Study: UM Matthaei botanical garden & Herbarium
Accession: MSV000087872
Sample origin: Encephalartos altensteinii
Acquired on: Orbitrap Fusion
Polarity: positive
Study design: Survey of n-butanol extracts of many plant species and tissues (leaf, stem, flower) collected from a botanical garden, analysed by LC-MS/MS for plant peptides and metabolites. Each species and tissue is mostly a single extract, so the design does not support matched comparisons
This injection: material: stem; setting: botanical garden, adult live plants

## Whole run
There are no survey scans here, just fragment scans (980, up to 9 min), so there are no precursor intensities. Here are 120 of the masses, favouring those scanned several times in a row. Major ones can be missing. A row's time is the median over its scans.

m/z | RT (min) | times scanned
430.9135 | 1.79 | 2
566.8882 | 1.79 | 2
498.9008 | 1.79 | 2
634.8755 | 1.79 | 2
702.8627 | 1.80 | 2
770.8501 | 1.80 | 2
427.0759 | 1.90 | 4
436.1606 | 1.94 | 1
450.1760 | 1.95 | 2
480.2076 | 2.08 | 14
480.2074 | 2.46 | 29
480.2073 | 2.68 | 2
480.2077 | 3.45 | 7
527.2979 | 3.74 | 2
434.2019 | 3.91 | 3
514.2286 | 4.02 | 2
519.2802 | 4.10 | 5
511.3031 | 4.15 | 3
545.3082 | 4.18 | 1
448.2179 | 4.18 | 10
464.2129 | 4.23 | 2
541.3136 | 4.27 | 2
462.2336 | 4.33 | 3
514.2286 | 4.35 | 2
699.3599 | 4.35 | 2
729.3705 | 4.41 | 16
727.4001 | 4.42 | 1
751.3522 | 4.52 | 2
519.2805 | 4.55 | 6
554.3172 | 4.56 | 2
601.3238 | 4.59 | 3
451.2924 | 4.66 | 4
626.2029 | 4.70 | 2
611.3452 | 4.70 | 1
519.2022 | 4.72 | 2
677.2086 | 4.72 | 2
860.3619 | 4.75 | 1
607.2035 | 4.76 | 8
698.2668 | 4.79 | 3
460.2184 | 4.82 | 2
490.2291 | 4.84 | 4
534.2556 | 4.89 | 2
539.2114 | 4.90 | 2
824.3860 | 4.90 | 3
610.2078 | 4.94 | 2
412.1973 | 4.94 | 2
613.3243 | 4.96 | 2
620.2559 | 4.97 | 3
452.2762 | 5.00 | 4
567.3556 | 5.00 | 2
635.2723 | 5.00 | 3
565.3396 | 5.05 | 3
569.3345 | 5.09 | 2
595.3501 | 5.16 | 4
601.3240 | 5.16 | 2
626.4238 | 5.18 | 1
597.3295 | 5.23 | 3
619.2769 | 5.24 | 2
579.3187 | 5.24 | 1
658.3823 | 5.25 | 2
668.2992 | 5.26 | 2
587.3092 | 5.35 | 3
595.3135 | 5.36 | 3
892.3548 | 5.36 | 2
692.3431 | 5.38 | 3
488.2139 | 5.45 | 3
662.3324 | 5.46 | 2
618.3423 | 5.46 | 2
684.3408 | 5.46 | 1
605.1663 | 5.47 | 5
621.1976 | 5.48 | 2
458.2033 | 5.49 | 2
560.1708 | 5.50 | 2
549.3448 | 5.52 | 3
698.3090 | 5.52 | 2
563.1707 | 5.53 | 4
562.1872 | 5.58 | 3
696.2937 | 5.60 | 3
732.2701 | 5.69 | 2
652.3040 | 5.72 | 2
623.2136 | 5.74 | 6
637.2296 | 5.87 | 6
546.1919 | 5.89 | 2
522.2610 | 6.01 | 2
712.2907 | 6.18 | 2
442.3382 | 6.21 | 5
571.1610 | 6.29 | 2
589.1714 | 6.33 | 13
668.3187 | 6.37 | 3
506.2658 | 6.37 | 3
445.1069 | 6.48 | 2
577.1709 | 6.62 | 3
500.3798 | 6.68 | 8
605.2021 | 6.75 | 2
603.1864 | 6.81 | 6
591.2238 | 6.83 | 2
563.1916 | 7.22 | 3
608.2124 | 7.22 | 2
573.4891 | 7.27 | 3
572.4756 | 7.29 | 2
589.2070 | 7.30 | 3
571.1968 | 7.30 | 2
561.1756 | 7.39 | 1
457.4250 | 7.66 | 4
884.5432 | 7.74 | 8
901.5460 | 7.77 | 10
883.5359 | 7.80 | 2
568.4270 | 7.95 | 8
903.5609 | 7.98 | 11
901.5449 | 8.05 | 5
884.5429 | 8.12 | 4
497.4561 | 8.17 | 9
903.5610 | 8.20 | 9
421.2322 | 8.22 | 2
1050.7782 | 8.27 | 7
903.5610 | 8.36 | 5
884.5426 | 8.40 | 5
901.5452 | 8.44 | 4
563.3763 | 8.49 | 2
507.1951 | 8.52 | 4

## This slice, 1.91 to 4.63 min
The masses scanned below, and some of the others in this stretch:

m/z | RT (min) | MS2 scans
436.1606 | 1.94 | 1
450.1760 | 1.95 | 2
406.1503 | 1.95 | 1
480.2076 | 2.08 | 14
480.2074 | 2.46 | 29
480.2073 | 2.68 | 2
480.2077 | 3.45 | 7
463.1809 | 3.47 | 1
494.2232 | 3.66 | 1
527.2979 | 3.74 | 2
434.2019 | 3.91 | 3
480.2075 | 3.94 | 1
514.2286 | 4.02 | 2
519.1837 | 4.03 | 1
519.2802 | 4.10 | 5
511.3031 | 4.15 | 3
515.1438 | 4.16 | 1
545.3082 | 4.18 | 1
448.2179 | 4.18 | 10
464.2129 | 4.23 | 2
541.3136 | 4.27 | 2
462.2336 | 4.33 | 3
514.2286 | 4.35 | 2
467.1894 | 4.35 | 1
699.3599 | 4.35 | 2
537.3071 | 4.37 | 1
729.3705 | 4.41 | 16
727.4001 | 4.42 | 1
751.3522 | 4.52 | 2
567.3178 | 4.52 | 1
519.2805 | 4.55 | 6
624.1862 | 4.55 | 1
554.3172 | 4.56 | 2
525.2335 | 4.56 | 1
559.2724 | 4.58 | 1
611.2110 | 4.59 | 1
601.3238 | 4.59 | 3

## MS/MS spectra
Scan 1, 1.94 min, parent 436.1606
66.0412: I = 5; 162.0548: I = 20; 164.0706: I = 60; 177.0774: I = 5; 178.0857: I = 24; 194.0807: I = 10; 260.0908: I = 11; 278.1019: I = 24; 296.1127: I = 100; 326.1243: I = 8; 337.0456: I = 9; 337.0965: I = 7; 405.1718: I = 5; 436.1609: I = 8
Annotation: Peaks explained: 296.1127 C14H18NO6+, 278.1019 C14H16NO5+, 260.0908 C14H14NO4+, 178.0857 C10H12NO2+, 164.0706 C9H10NO2+, 162.0548 C9H8NO2+. Best ion formula, uncertain: C21H26NO9+. Confidence 0.54.

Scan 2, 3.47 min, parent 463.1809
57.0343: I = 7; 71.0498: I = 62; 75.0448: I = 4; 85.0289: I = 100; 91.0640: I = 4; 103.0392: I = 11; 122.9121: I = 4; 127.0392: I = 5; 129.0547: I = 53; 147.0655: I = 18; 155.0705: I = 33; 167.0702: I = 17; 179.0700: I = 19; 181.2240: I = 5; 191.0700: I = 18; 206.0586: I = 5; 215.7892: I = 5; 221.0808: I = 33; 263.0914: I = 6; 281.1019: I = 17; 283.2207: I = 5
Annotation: [M+H]+ of C20H30O12; probably Forsythoside E, CC1OC(OCC2OC(OCCc3ccc(O)c(O)c3)C(O)C(O)C2O)C(O)C(O)C1O or a near isomer. Confidence 0.81. Likely class: Organooxygen compounds.

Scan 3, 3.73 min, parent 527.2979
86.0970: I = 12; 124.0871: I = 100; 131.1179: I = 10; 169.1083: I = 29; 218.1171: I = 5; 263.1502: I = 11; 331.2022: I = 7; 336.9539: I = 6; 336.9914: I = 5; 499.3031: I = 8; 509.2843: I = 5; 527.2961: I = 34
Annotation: C27H39N6O5+; most likely C27H38N6O5 as [M+H]+. No structure assigned. Confidence 0.71.

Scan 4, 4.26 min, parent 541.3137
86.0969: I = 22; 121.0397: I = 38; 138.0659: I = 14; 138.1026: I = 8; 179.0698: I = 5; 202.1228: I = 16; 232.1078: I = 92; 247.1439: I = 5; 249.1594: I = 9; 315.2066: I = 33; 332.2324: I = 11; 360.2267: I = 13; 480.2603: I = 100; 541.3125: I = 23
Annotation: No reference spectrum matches. No confident formula. Fragments with one fitting formula: 138.1026 C7H12N3+, 138.0659 C6H8N3O+, 86.0969 C5H12N+. Often a marker: 86.0969 (leucine or isoleucine immonium); isomers are possible.

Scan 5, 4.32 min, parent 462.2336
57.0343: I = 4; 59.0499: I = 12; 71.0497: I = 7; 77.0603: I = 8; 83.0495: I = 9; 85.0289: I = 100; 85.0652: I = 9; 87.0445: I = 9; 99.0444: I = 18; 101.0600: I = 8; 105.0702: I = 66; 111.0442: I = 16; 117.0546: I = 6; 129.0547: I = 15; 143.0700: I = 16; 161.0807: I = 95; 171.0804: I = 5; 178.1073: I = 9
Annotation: Assigned product ions: 161.0807 C7H13O4+, 143.0700 C7H11O3+, 111.0442 C6H7O2+, 105.0702 C8H9+, 99.0444 C5H7O2+, 85.0289 C4H5O2+. C21H36NO10+; most likely C21H32O10 as [M+NH4]+. No structure assigned. Confidence 0.99.
Possible structures for C21H32O10 [M+NH4]+ (probability):
  COC1C(O)C(C)OC(OC2C(OCCc3ccccc3)OC(CO)C(O)C2O)C1O (in silico) (9%)
  COC1C(O)C(C)OC(OCC2OC(OCCc3ccccc3)C(O)C(O)C2O)C1O (in silico) (8%)
  something else (83%)

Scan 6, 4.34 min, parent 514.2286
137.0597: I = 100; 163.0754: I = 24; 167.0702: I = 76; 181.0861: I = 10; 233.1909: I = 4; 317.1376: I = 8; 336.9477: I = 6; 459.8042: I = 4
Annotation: Peaks explained: 167.0702 C9H11O3+, 163.0754 C10H11O2+, 137.0597 C8H9O2+. C24H36NO11+; most likely C24H32O11 as [M+NH4]+. No structure assigned. Confidence 0.98.

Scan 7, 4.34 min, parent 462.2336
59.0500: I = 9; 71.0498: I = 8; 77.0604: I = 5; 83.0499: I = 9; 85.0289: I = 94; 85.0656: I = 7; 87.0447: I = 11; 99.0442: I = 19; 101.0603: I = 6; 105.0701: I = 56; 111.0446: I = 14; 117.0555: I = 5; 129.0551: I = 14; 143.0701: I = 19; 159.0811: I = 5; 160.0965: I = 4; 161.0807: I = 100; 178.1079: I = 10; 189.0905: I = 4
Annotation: C21H36NO10+; most likely C21H32O10 as [M+NH4]+. No structure assigned. Confidence 1.00. Likely class: Organooxygen compounds.
Possible structures for C21H32O10 [M+NH4]+ (probability):
  COC1C(O)C(C)OC(OC2C(OCCc3ccccc3)OC(CO)C(O)C2O)C1O (in silico) (9%)
  COC1C(O)C(C)OC(OCC2OC(OCCc3ccccc3)C(O)C(O)C2O)C1O (in silico) (8%)
  something else (83%)

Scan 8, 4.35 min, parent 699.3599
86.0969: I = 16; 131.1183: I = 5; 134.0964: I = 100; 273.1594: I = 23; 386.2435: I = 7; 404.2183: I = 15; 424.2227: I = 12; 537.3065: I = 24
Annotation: C36H51N4O10+; most likely C36H50N4O10 as [M+H]+. No structure assigned. Confidence 0.86.

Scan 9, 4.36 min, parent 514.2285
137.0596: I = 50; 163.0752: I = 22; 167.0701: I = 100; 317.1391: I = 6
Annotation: Assigned product ions: 317.1391 C18H21O5+, 167.0701 C9H11O3+, 163.0752 C10H11O2+, 137.0596 C8H9O2+. C24H36NO11+; most likely C24H32O11 as [M+NH4]+. No structure assigned. Confidence 0.99.

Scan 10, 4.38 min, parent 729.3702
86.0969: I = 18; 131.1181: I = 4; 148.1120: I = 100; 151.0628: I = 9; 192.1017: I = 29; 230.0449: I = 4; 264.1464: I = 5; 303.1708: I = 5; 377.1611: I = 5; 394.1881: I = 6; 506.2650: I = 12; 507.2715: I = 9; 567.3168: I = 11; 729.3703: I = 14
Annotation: C37H53N4O11+; most likely C37H52N4O11 as [M+H]+. No structure assigned. Confidence 0.81.

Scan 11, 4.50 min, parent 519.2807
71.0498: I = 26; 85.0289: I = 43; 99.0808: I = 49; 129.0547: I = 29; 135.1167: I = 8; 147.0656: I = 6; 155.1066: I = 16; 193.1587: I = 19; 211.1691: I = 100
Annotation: Level 3: related to the [M+H-H2O]+ ion of a known compound, CC1CCC2(O1)C(C)(C)CC(OC1OC(COC3OCC(O)(CO)C3O)C(O)C(O)C1O)CC2(C)O, with +CH2 (+14.0157 Da). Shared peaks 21, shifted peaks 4. Ion formula C25H43O11+. Likely change: one more CH2 (methylated form or homolog). Treat the relationship as a lead only.

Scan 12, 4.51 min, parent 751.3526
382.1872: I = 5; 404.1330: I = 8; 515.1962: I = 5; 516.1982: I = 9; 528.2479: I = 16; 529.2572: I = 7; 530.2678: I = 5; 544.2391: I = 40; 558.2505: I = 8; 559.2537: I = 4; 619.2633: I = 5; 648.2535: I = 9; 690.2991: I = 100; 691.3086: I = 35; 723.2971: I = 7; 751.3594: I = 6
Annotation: Assigned product ions: 690.2991 C35H45N3NaO10+, 648.2535 C32H39N3NaO10+, 528.2479 C29H35N3NaO5+, 382.1872 C19H28NO7+. Best ion formula, uncertain: C37H52N4NaO11+. Confidence 0.66. Likely class: Carboxylic acids and derivatives.

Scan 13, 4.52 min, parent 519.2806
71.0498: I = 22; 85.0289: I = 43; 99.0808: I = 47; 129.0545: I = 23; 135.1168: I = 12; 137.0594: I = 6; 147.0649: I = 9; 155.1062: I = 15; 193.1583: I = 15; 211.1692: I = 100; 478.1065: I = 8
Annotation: Fragments: 211.1692 C13H23O2+, 99.0808 C6H11O+, 85.0289 C4H5O2+. C25H43O11+; most likely C25H42O11 as [M+H]+. No structure assigned. Confidence 0.94.

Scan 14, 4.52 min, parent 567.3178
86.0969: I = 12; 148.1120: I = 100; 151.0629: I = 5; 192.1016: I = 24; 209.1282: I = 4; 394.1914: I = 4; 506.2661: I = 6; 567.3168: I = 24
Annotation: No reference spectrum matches. No confident formula. Fragments with one fitting formula: 148.1120 C10H14N+, 86.0969 C5H12N+.

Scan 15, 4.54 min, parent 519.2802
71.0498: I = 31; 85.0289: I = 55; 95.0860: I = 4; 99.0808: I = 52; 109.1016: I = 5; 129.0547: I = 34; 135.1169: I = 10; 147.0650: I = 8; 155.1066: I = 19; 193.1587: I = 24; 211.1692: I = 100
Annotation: Level 3: related to the [M+H-H2O]+ ion of a known compound, CC1CCC2(O1)C(C)(C)CC(OC1OC(COC3OCC(O)(CO)C3O)C(O)C(O)C1O)CC2(C)O, with +CH2 (+14.0157 Da). (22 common, 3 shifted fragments) That gives C25H43O11+. Suggests one more CH2 (methylated form or homolog). The link is tentative.

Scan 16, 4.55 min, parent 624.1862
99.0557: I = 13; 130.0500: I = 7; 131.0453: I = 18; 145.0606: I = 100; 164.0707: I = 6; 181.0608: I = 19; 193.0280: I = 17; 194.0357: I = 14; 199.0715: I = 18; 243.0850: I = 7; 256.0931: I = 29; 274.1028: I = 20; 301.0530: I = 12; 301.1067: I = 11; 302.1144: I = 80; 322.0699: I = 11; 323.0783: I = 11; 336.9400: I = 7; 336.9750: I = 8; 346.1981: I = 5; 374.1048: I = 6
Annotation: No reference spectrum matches. No confident formula. Fragments with one fitting formula: 145.0606 C5H9N2O3+, 130.0500 C5H8NO3+, 99.0557 C4H7N2O+.

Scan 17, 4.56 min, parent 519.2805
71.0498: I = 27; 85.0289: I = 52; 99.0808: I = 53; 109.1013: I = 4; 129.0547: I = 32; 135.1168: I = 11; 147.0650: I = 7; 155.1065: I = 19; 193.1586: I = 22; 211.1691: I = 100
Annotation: Level 3: related to the [M+H-H2O]+ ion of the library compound, CC1CCC2(O1)C(C)(C)CC(OC1OC(COC3OCC(O)(CO)C3O)C(O)C(O)C1O)CC2(C)O, with +CH2 (+14.0157 Da). 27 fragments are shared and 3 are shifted. That gives C25H43O11+. Likely change: one more CH2 (methylated form or homolog). The scaffold is a hypothesis.

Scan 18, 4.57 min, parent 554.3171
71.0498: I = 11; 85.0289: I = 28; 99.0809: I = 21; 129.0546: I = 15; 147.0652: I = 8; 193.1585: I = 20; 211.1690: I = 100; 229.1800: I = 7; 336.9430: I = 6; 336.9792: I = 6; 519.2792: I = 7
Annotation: C25H48NO12+; most likely C25H44O12 as [M+NH4]+. No structure assigned. Confidence 0.98.

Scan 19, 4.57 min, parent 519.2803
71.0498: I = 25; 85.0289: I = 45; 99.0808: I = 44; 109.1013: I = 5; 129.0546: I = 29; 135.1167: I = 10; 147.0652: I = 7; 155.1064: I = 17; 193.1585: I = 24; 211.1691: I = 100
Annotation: Comes out with scan 18, and together they fit one molecule, C25H44O12, as [M+NH4]+ there and [M+H-H2O]+ here. So this ion is probably C25H43O11+.

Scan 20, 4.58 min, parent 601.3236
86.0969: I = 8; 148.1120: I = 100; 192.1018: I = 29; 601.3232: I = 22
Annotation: Best ion formula, uncertain: C31H45N4O8+. This ion alone may not settle the call. Confidence 0.62.

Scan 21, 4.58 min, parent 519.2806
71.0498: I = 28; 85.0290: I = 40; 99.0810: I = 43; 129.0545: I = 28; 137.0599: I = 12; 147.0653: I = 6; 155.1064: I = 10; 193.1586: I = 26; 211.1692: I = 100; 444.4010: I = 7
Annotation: Elutes with scan 18, and the two masses fit one molecule, C25H44O12, as [M+NH4]+ there and [M+H-H2O]+ here. That would make the ion C25H43O11+.

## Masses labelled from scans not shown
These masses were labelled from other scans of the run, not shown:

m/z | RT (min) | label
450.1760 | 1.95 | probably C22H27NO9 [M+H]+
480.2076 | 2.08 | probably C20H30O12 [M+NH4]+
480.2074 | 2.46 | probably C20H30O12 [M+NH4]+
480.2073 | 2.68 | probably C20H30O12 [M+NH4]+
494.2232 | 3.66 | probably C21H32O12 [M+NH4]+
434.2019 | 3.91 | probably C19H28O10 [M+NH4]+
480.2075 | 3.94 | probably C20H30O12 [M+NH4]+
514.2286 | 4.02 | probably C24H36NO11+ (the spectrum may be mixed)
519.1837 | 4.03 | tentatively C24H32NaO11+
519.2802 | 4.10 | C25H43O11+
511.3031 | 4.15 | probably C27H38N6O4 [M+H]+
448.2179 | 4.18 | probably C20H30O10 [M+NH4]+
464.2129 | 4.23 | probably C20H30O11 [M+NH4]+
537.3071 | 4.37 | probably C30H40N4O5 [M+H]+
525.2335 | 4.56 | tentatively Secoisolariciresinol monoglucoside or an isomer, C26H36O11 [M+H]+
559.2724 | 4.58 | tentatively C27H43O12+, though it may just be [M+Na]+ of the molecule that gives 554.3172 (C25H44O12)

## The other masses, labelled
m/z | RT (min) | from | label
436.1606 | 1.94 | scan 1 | tentatively C21H26NO9+
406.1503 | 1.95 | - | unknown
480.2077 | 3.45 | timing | probably [M+NH4]+ of the molecule that gives 463.1809 (likely Forsythoside E or an isomer)
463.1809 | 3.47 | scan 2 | likely Forsythoside E or an isomer, C20H30O12 [M+H]+
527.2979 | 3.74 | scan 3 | probably C27H38N6O5 [M+H]+
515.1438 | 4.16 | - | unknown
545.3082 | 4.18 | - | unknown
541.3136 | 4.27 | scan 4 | unknown
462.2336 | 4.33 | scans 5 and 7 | probably C21H32O10 [M+NH4]+
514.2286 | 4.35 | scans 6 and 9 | probably C24H32O11 [M+NH4]+
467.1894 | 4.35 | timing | probably [M+Na]+ of the molecule that gives 462.2336 (C21H32O10)
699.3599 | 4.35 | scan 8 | probably C36H50N4O10 [M+H]+
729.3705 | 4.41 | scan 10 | probably C37H52N4O11 [M+H]+
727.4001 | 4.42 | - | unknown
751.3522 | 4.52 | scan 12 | tentatively C37H52N4NaO11+
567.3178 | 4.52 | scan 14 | unknown
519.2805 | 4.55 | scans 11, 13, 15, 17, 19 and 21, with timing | probably [M+H-H2O]+ of the molecule that gives 554.3172 (C25H44O12)
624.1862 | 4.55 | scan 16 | unknown
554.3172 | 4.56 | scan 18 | probably C25H44O12 [M+NH4]+
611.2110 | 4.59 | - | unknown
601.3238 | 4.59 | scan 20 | tentatively C31H45N4O8+

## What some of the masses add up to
- At 3.47 min, 2 masses probably come from one molecule, likely Forsythoside E or an isomer (C20H30O12): 463.1809 [M+H]+ and 480.2077 [M+NH4]+.
- At 4.33 min, 2 masses probably come from one molecule, C21H32O10: 462.2336 [M+NH4]+ and 467.1894 [M+Na]+.
- At 4.56 min, 2 masses probably come from one molecule, C25H44O12: 554.3172 [M+NH4]+ and 519.2805 [M+H-H2O]+.